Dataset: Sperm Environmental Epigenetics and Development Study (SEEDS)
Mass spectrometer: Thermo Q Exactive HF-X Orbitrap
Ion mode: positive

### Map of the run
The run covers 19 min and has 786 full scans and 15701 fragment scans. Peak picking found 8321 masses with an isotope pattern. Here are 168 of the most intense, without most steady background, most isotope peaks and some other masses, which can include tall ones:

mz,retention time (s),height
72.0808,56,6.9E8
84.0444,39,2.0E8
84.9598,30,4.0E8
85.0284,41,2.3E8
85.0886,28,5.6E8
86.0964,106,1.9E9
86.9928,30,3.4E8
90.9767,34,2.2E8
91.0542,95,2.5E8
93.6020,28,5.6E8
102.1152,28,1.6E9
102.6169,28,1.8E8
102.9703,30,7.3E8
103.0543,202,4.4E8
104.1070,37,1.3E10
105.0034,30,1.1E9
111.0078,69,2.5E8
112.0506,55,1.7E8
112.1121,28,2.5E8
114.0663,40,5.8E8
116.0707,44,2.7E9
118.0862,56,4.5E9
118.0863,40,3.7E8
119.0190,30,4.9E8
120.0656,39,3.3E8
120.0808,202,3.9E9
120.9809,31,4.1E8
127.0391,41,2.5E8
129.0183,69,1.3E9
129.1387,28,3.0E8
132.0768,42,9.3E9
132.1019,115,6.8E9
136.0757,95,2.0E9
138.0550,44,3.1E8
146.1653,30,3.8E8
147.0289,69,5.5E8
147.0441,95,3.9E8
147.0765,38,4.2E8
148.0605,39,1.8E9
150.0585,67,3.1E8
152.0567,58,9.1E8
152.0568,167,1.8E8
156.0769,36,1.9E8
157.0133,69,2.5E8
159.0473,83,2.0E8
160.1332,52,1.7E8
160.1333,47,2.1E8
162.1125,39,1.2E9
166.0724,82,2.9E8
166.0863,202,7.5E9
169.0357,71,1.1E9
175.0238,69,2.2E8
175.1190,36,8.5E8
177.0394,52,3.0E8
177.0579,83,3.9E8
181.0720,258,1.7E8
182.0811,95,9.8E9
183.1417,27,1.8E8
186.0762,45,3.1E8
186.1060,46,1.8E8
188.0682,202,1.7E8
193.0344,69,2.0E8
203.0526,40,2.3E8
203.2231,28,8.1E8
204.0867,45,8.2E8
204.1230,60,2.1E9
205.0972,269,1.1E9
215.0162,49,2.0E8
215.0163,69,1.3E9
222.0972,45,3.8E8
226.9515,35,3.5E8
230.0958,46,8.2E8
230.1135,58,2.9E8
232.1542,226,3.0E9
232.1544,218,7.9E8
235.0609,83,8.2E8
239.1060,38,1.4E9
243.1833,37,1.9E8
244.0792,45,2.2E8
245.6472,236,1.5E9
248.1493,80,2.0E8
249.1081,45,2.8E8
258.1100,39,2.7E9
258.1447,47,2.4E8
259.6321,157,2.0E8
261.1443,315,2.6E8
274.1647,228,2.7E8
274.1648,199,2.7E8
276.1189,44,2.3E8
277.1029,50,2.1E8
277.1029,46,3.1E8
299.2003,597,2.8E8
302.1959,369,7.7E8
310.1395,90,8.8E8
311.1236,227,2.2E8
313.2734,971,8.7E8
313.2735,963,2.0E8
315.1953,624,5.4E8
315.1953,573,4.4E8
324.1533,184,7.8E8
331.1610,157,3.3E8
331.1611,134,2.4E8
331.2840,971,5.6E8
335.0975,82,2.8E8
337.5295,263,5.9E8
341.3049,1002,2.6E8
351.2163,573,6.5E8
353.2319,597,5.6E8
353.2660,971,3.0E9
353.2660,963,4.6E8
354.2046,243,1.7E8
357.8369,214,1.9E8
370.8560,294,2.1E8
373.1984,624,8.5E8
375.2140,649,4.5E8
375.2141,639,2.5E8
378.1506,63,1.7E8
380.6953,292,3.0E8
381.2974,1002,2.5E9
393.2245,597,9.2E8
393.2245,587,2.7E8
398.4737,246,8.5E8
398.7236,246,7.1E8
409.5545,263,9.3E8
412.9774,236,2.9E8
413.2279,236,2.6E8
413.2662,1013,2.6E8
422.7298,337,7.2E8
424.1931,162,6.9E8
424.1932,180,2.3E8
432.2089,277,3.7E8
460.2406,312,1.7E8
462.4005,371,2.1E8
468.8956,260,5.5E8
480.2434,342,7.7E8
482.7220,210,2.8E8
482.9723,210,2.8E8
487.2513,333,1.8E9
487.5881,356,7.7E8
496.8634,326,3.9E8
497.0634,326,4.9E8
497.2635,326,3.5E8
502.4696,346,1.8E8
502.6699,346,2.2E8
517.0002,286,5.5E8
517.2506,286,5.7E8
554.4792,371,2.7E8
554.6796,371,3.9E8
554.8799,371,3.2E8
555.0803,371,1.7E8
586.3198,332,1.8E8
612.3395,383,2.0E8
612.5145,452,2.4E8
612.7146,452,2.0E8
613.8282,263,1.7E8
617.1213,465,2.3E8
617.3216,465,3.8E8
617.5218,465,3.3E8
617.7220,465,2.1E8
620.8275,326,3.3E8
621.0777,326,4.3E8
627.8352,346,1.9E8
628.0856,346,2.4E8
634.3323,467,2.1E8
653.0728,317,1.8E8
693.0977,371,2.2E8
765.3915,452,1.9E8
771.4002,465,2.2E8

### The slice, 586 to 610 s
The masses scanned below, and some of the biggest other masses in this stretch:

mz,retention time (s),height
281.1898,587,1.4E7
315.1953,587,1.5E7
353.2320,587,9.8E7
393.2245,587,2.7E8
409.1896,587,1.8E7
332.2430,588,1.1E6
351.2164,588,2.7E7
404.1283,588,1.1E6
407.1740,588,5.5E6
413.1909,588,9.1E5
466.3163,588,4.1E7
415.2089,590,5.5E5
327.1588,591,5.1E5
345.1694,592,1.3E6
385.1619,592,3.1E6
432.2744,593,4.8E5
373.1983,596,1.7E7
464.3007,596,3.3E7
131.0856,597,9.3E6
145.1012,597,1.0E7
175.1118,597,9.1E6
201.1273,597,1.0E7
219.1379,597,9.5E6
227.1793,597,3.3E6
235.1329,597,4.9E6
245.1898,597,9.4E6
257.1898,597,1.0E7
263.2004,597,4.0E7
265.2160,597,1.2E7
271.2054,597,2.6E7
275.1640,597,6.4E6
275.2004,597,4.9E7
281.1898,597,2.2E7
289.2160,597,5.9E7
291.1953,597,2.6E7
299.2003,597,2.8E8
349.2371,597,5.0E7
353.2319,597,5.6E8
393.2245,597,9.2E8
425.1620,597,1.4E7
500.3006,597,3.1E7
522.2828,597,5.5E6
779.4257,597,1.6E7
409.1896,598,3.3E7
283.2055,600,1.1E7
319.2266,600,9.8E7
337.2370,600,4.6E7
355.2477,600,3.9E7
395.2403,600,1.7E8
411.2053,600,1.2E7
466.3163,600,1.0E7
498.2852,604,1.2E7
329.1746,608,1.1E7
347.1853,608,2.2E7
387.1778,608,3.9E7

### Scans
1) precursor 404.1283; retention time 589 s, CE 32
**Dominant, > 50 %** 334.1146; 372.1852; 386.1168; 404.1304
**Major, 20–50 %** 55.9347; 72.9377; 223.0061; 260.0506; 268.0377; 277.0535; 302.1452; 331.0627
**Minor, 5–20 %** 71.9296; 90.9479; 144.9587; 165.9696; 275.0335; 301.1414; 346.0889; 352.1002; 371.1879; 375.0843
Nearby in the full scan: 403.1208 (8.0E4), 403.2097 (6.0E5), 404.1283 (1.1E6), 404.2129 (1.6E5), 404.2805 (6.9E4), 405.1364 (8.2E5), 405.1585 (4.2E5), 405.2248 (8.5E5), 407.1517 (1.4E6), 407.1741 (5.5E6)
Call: Reads as iron adduct ion (FeC17H31NO4Cl+). Estimated probability 0.81.

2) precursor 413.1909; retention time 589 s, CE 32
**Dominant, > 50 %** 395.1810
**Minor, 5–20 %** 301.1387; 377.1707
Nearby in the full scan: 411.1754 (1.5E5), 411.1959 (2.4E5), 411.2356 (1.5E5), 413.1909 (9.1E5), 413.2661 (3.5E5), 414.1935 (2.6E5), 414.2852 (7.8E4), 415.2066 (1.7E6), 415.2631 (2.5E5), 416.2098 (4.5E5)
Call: Neutral losses: H2O to 395.1810, 2 H2O to 377.1707. No confident formula. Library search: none.

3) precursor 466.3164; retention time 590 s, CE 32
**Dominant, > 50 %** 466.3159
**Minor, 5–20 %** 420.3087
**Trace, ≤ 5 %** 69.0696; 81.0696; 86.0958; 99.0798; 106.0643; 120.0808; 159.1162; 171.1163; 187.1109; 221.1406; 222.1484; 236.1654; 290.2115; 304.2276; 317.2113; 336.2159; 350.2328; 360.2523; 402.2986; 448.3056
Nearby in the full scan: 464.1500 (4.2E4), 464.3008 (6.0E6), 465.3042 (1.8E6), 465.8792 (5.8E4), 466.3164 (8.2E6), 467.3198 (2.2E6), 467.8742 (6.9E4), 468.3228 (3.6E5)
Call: Ion formula C26H44NO6+; adduct and structure open. Estimated probability 0.98.
Peak assignments: 69.0696 C5H9+; 81.0696 C6H9+; 86.0958 C5H12N+; 99.0798 C6H11O+; 106.0643 C7H8N+; 120.0808 C8H10N+; 159.1162 C12H15+; 171.1163 C13H15+; 187.1109 C13H15O+; 222.1484 C13H20NO2+; 236.1654 C14H22NO2+; 290.2115 C18H28NO2+; 304.2276 C19H30NO2+; 317.2113 C20H29O3+; 336.2159 C19H30NO4+; 350.2328 C20H32NO4+; 360.2523 C22H34NO3+; 448.3056 C26H42NO5+ loss of H2O; 466.3159 precursor

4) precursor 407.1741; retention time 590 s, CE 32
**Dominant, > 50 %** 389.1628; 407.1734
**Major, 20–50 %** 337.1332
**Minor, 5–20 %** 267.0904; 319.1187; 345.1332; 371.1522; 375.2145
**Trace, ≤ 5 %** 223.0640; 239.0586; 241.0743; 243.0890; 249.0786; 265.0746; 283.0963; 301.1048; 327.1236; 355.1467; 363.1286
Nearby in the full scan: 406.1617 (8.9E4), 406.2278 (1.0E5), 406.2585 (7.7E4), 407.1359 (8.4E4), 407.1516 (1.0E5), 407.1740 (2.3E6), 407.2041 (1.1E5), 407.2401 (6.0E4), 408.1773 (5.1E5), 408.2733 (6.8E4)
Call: Neutral losses: H2O to 389.1628, 2 H2O to 371.1522. Tentative formulas, best first: C19H24FN4O5+ 0.16. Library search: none.

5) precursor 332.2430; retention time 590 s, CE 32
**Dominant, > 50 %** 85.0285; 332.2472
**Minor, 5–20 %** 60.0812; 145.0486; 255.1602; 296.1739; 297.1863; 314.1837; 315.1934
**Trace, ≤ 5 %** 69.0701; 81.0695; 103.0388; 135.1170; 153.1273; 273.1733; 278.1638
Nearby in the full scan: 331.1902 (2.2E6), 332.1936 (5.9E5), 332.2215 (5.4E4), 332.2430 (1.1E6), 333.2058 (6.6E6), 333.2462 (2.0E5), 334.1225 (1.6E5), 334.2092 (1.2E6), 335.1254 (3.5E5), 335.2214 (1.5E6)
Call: Fragments are those of a acylcarnitine. Mass fits CAR 10:0;O, C17H33NO5, as [M+H]+.
Peak assignments: 60.0812 C3H10N+; 69.0701 C5H9+; 81.0695 C6H9+; 85.0285 C4H5O2+; 103.0388 C4H7O3+; 135.1170 C10H15+; 153.1273 C10H17O+; 255.1602 C14H23O4+; 332.2472 precursor

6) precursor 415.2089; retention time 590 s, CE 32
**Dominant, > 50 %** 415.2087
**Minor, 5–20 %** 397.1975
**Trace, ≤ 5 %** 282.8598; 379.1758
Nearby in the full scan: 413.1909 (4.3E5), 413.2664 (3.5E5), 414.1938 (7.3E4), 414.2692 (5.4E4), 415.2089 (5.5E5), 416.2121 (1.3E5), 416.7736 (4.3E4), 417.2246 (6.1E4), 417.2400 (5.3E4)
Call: Ion formula probably C22H32NaO6+. Estimated probability 0.81.
Peak assignments: 397.1975 C22H30NaO5+ loss of H2O; 415.2087 precursor

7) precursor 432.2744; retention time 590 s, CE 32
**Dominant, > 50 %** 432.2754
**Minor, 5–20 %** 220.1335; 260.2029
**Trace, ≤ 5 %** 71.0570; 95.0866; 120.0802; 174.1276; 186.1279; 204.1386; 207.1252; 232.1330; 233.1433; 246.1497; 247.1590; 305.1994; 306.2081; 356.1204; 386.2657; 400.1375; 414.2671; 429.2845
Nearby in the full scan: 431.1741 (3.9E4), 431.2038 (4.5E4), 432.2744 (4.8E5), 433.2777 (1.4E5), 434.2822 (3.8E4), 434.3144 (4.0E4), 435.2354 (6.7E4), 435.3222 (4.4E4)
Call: Ion formula probably C25H38NO5+. Estimated probability 0.81.
Peak assignments: 120.0802 C8H10N+; 174.1276 C12H16N+; 186.1279 C13H16N+; 204.1386 C13H18NO+; 207.1252 C12H17NO2+•; 220.1335 C13H18NO2+; 232.1330 C14H18NO2+; 246.1497 C15H20NO2+; 305.1994 C18H27NO3+•; 432.2754 precursor

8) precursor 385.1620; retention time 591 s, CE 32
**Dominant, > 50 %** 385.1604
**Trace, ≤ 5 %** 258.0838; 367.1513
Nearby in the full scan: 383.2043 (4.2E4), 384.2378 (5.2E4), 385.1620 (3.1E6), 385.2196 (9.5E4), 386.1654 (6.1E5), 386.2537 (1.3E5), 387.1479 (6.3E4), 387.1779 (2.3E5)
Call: Ion formula C20H26NaO6+; adduct and structure open. A better scan would help confirm this. Estimated probability 0.98.
Peak assignments: 367.1513 C20H24NaO5+ loss of H2O; 385.1604 precursor

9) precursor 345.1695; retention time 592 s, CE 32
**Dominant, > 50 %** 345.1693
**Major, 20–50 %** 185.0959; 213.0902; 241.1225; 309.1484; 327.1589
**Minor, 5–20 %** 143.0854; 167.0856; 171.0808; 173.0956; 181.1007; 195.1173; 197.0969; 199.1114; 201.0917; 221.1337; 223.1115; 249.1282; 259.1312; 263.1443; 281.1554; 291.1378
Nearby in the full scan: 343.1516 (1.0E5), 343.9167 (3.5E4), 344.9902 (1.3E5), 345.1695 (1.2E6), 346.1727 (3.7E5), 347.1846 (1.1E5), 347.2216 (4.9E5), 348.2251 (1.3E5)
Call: Ion formula C20H25O5+; adduct and structure open. Estimated probability 1.00.
Peak assignments: 143.0854 C11H11+; 167.0856 C13H11+; 171.0808 C12H11O+; 173.0956 C12H13O+; 181.1007 C14H13+; 185.0959 C13H13O+; 195.1173 C15H15+; 197.0969 C14H13O+; 199.1114 C14H15O+; 201.0917 C13H13O2+; 213.0902 C14H13O2+; 221.1337 C17H17+; 223.1115 C16H15O+; 241.1225 C16H17O2+; 249.1282 C18H17O+; 291.1378 C20H19O2+ loss of 3 H2O; 309.1484 C20H21O3+ loss of 2 H2O; 327.1589 C20H23O4+ loss of H2O; 345.1693 precursor

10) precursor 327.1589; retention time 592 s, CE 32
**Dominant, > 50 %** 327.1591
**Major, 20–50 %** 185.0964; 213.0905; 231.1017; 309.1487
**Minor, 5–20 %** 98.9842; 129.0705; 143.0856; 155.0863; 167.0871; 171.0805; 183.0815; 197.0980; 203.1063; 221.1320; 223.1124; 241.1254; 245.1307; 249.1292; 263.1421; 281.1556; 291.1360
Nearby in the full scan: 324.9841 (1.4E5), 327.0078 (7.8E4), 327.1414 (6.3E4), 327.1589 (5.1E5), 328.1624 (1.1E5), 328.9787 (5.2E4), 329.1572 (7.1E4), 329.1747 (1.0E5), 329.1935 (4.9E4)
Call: Elutes with scan 9, whose fragments include this mass, so it may be a piece formed before the scan. From this scan alone: Ion formula C20H23O4+; adduct and structure open. Estimated probability 1.00.
Peak assignments: 129.0705 C10H9+; 143.0856 C11H11+; 155.0863 C12H11+; 171.0805 C12H11O+; 183.0815 C13H11O+; 185.0964 C13H13O+; 203.1063 C13H15O2+; 213.0905 C14H13O2+; 221.1320 C17H17+; 223.1124 C16H15O+; 231.1017 C14H15O3+ loss of C6H8O; 309.1487 C20H21O3+ loss of H2O; 327.1591 precursor

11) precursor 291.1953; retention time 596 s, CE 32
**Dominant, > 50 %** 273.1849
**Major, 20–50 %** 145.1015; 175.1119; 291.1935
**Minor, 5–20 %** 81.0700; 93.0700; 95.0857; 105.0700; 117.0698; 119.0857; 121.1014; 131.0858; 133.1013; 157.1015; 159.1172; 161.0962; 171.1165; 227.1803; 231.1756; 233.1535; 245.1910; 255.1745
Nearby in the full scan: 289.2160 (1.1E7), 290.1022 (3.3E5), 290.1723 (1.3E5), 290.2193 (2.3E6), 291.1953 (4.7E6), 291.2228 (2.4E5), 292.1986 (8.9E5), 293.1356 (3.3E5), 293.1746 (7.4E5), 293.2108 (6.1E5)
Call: Ion formula C18H27O3+; adduct and structure open. Estimated probability 1.00.
Peak assignments: 81.0700 C6H9+; 93.0700 C7H9+; 95.0857 C7H11+; 105.0700 C8H9+; 117.0698 C9H9+; 119.0857 C9H11+; 121.1014 C9H13+; 131.0858 C10H11+; 133.1013 C10H13+; 145.1015 C11H13+; 157.1015 C12H13+; 159.1172 C12H15+; 161.0962 C11H13O+; 171.1165 C13H15+; 175.1119 C12H15O+; 227.1803 C17H23+ loss of CH2O2 + H2O; 233.1535 C15H21O2+ loss of C3H6O; 245.1910 C17H25O+ loss of CH2O2; 255.1745 C18H23O+ loss of 2 H2O; 273.1849 C18H25O2+ loss of H2O; 291.1935 precursor

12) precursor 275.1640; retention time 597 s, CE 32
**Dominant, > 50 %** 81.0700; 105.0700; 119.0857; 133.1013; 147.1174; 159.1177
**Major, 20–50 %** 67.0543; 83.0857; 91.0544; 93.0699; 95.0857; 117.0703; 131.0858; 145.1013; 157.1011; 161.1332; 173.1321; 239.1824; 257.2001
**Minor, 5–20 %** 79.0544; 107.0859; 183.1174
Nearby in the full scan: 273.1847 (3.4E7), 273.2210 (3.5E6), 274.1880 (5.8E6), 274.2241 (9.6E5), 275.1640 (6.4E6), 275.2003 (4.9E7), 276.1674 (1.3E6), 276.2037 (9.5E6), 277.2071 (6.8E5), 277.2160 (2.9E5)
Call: Ion formula C17H23O3+; adduct and structure open. Estimated probability 0.99.
Peak assignments: 67.0543 C5H7+; 79.0544 C6H7+; 81.0700 C6H9+; 83.0857 C6H11+; 91.0544 C7H7+; 93.0699 C7H9+; 95.0857 C7H11+; 105.0700 C8H9+; 107.0859 C8H11+; 117.0703 C9H9+; 119.0857 C9H11+; 131.0858 C10H11+; 133.1013 C10H13+; 145.1013 C11H13+; 147.1174 C11H15+; 157.1011 C12H13+; 159.1177 C12H15+; 161.1332 C12H17+; 173.1321 C13H17+; 183.1174 C14H15+ loss of C3H8O3

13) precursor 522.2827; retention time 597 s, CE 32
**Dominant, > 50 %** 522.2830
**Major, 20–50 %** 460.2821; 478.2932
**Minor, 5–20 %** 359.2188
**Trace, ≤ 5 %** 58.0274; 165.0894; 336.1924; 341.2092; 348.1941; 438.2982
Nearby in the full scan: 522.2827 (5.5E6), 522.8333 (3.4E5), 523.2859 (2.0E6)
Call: Ion C29H41NNaO6+, likely [M+Na]+ of C29H41NO6; structure open. Estimated probability 0.91.
Peak assignments: 165.0894 C8H14NaO2+; 341.2092 C20H30NaO3+; 348.1941 C21H27NNaO2+; 359.2188 C20H32NaO4+; 438.2982 C26H41NNaO3+ loss of C3O3; 460.2821 C28H39NNaO3+ loss of CH2O3; 478.2932 C28H41NNaO4+ loss of CO2; 522.2830 precursor

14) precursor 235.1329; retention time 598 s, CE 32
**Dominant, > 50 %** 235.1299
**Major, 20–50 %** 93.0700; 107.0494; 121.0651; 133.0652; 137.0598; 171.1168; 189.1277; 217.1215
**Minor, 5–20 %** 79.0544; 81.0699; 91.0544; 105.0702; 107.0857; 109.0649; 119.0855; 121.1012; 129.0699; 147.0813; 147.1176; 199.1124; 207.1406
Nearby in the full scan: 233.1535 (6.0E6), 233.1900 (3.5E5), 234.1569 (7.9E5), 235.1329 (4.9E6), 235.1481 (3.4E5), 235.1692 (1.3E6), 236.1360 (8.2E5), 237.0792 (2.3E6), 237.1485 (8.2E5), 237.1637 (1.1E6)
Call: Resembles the [M+H]+ spectrum of parthenolide (C=C1C(=O)OC2C1CCC(C)=CCCC1(C)OC21, m/z 249.1485); the precursor differs by -CH2. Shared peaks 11, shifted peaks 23. Likely C14H18O3, observed as [M+H]+. The link is tentative.
Peak assignments: 79.0544 C6H7+; 81.0699 C6H9+; 91.0544 C7H7+; 93.0700 C7H9+; 105.0702 C8H9+; 107.0494 C7H7O+; 107.0857 C8H11+; 109.0649 C7H9O+; 119.0855 C9H11+; 121.0651 C8H9O+; 121.1012 C9H13+; 129.0699 C10H9+; 133.0652 C9H9O+; 137.0598 C8H9O2+ loss of C6H10O; 147.0813 C10H11O+ loss of C4H8O2; 147.1176 C11H15+ loss of C3H4O3; 171.1168 C13H15+ loss of CH2O2 + H2O; 189.1277 C13H17O+ loss of CH2O2; 199.1124 C14H15O+ loss of 2 H2O; 217.1215 C14H17O2+ loss of H2O

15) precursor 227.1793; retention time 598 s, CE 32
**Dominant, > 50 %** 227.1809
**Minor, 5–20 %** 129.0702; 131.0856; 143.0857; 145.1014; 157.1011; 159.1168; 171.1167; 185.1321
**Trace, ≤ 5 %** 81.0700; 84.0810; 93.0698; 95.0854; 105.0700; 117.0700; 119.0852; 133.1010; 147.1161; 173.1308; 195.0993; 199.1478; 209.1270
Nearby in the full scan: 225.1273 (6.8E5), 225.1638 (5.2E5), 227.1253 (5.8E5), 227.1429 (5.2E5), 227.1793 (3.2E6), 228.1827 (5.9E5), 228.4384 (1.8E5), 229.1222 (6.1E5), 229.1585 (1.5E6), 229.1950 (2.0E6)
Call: Ion formula C17H23+; adduct and structure open. Estimated probability 1.00.
Peak assignments: 81.0700 C6H9+; 93.0698 C7H9+; 95.0854 C7H11+; 105.0700 C8H9+; 117.0700 C9H9+; 119.0852 C9H11+; 129.0702 C10H9+ loss of C7H14; 131.0856 C10H11+ loss of C7H12; 133.1010 C10H13+ loss of C7H10; 143.0857 C11H11+ loss of C6H12; 145.1014 C11H13+ loss of C6H10; 147.1161 C11H15+ loss of C6H8; 157.1011 C12H13+ loss of C5H10; 159.1168 C12H15+ loss of C5H8; 171.1167 C13H15+ loss of C4H8; 185.1321 C14H17+ loss of C3H6; 199.1478 C15H19+ loss of C2H4; 227.1809 precursor

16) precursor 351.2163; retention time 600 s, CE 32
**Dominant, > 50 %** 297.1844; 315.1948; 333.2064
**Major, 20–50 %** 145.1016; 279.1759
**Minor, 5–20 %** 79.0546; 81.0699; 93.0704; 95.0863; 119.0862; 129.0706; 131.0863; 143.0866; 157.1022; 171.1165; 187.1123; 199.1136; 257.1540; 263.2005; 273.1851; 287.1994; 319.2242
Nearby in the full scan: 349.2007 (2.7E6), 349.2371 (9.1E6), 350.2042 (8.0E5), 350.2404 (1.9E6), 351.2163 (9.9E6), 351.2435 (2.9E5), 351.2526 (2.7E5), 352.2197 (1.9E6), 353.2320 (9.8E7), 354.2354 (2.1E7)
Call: Ion C20H31O5+, likely [M+H]+ of C20H30O5; structure open. Estimated probability 0.74.
Peak assignments: 79.0546 C6H7+; 81.0699 C6H9+; 93.0704 C7H9+; 95.0863 C7H11+; 119.0862 C9H11+; 129.0706 C10H9+; 131.0863 C10H11+; 143.0866 C11H11+; 145.1016 C11H13+; 157.1022 C12H13+; 171.1165 C13H15+; 187.1123 C13H15O+; 257.1540 C17H21O2+; 263.2005 C17H27O2+ loss of C3H4O3; 273.1851 C18H25O2+ loss of C2H6O3; 297.1844 C20H25O2+ loss of 3 H2O; 315.1948 C20H27O3+ loss of 2 H2O; 333.2064 C20H29O4+ loss of H2O

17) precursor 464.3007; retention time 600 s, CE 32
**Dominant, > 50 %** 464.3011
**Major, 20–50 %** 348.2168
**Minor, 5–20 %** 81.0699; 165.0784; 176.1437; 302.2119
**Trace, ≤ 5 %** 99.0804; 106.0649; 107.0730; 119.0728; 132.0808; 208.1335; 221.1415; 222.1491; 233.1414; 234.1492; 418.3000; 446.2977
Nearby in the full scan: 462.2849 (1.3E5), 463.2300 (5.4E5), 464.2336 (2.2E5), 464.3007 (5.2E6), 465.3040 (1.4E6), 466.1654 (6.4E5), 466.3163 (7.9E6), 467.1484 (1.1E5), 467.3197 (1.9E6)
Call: Ion formula C26H42NO6+; adduct and structure open. Estimated probability 0.97.
Peak assignments: 81.0699 C6H9+; 99.0804 C6H11O+; 106.0649 C7H8N+; 132.0808 C9H10N+; 165.0784 C9H11NO2+•; 176.1437 C12H18N+; 208.1335 C12H18NO2+; 221.1415 C13H19NO2+•; 222.1491 C13H20NO2+; 234.1492 C14H20NO2+; 302.2119 C19H28NO2+; 348.2168 C20H30NO4+; 464.3011 precursor

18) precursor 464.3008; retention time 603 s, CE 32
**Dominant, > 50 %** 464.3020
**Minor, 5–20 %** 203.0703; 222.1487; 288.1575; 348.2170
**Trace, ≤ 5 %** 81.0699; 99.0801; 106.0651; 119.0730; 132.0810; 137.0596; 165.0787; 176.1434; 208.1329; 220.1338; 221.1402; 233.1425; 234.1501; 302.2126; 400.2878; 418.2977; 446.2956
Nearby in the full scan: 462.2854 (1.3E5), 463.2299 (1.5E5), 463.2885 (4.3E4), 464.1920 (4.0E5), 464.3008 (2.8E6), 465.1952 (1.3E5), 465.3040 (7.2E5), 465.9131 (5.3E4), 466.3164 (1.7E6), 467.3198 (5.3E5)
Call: Ion formula C26H42NO6+; adduct and structure open. Estimated probability 0.97.
Peak assignments: 81.0699 C6H9+; 99.0801 C6H11O+; 106.0651 C7H8N+; 119.0730 C8H9N+•; 132.0810 C9H10N+; 137.0596 C8H9O2+; 165.0787 C9H11NO2+•; 176.1434 C12H18N+; 203.0703 C12H11O3+; 208.1329 C12H18NO2+; 220.1338 C13H18NO2+; 222.1487 C13H20NO2+; 302.2126 C19H28NO2+; 348.2170 C20H30NO4+; 464.3020 precursor

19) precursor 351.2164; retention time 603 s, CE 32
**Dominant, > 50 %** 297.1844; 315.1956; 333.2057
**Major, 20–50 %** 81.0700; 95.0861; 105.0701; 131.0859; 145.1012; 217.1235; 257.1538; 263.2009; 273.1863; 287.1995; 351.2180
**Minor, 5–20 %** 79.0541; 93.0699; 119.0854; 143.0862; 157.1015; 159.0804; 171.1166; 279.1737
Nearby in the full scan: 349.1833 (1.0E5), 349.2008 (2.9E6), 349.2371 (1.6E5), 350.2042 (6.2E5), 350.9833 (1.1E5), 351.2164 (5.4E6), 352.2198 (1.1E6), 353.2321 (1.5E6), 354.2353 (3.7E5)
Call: Ion formula C20H31O5+; adduct and structure open. Estimated probability 1.00.
Peak assignments: 79.0541 C6H7+; 81.0700 C6H9+; 93.0699 C7H9+; 95.0861 C7H11+; 105.0701 C8H9+; 119.0854 C9H11+; 131.0859 C10H11+; 143.0862 C11H11+; 145.1012 C11H13+; 157.1015 C12H13+; 159.0804 C11H11O+; 171.1166 C13H15+; 217.1235 C14H17O2+; 257.1538 C17H21O2+; 263.2009 C17H27O2+ loss of C3H4O3; 279.1737 C20H23O+; 297.1844 C20H25O2+ loss of 3 H2O; 315.1956 C20H27O3+ loss of 2 H2O; 333.2057 C20H29O4+ loss of H2O; 351.2180 precursor

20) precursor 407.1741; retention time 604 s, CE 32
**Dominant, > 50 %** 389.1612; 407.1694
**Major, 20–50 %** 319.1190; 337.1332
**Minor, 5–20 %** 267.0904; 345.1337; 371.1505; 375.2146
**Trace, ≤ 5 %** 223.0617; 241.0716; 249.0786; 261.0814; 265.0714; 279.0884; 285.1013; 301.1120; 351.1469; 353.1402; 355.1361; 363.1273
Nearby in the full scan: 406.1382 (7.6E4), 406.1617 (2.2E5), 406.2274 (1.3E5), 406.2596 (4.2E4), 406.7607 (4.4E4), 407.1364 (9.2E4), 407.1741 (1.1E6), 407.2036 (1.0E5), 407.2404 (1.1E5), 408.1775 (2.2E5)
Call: Tentative formulas, best first: C19H24FN4O5+ 0.15. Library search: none.

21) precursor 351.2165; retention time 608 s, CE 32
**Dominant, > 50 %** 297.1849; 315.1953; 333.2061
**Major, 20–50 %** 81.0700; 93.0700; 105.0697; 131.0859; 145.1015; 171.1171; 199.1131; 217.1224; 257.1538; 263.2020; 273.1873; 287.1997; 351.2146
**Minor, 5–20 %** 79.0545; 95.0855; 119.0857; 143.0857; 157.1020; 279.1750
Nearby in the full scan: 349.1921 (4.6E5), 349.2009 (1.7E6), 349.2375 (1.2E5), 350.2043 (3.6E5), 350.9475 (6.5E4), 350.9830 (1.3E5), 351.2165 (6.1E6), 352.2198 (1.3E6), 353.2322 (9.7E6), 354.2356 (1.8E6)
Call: Ion formula C20H31O5+; adduct and structure open. Estimated probability 1.00.
Peak assignments: 79.0545 C6H7+; 81.0700 C6H9+; 93.0700 C7H9+; 95.0855 C7H11+; 105.0697 C8H9+; 119.0857 C9H11+; 131.0859 C10H11+; 143.0857 C11H11+; 145.1015 C11H13+; 157.1020 C12H13+; 171.1171 C13H15+; 217.1224 C14H17O2+; 257.1538 C17H21O2+; 279.1750 C20H23O+; 287.1997 C19H27O2+ loss of CH2O2 + H2O; 297.1849 C20H25O2+ loss of 3 H2O; 315.1953 C20H27O3+ loss of 2 H2O; 333.2061 C20H29O4+ loss of H2O; 351.2146 precursor

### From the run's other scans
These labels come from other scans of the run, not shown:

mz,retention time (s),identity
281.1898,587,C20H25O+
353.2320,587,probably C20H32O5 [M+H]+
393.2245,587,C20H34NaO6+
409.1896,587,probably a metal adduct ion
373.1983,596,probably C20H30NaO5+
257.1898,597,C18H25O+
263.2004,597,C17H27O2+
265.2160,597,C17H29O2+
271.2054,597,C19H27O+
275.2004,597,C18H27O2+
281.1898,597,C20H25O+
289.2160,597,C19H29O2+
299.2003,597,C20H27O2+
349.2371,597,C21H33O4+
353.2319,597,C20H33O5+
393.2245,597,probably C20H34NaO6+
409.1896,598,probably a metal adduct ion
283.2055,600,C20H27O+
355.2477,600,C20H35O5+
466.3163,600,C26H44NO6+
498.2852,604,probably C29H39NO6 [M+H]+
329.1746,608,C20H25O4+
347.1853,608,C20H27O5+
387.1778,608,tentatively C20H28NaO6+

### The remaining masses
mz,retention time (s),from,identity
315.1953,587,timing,probably [M+H-2H2O]+ of the molecule that gives 351.2164 (C20H30O5)
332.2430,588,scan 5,"CAR 10:0;O, C17H33NO5 [M+H]+"
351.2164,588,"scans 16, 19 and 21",probably C20H30O5 [M+H]+
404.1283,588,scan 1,probably an iron adduct ion
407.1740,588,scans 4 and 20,not assigned
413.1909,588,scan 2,not assigned
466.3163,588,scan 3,C26H44NO6+
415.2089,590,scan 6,tentatively C22H32NaO6+
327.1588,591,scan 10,C20H23O4+
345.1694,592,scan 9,C20H25O5+
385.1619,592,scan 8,probably C20H26NaO6+
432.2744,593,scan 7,tentatively C25H38NO5+
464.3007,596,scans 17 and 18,C26H42NO6+
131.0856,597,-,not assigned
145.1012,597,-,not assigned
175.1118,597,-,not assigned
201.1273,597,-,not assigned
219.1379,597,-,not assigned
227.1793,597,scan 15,C17H23+
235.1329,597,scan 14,probably C14H18O3 [M+H]+
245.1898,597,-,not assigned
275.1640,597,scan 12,C17H23O3+
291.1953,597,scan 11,C18H27O3+
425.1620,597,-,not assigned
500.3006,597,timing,probably [M+H]+ of the molecule that gives 522.2828 (C29H41NO6)
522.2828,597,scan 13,probably C29H41NO6 [M+Na]+
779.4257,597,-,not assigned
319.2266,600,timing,probably [M+H-2H2O]+ of the molecule that gives 355.2477 (C20H34O5)
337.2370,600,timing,probably [M+H-H2O]+ of the molecule that gives 355.2477 (C20H34O5)
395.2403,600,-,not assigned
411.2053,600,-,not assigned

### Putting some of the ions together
- At 588 s, 2 masses probably come from one molecule, C20H30O5: 351.2164 [M+H]+ and 315.1953 [M+H-2H2O]+.
- At 597 s, 2 masses probably come from one molecule, C29H41NO6: 522.2828 [M+Na]+ and 500.3006 [M+H]+.
- At 600 s, 3 masses probably come from one molecule, C20H34O5: 355.2477 [M+H]+, 337.2370 [M+H-H2O]+ and 319.2266 [M+H-2H2O]+.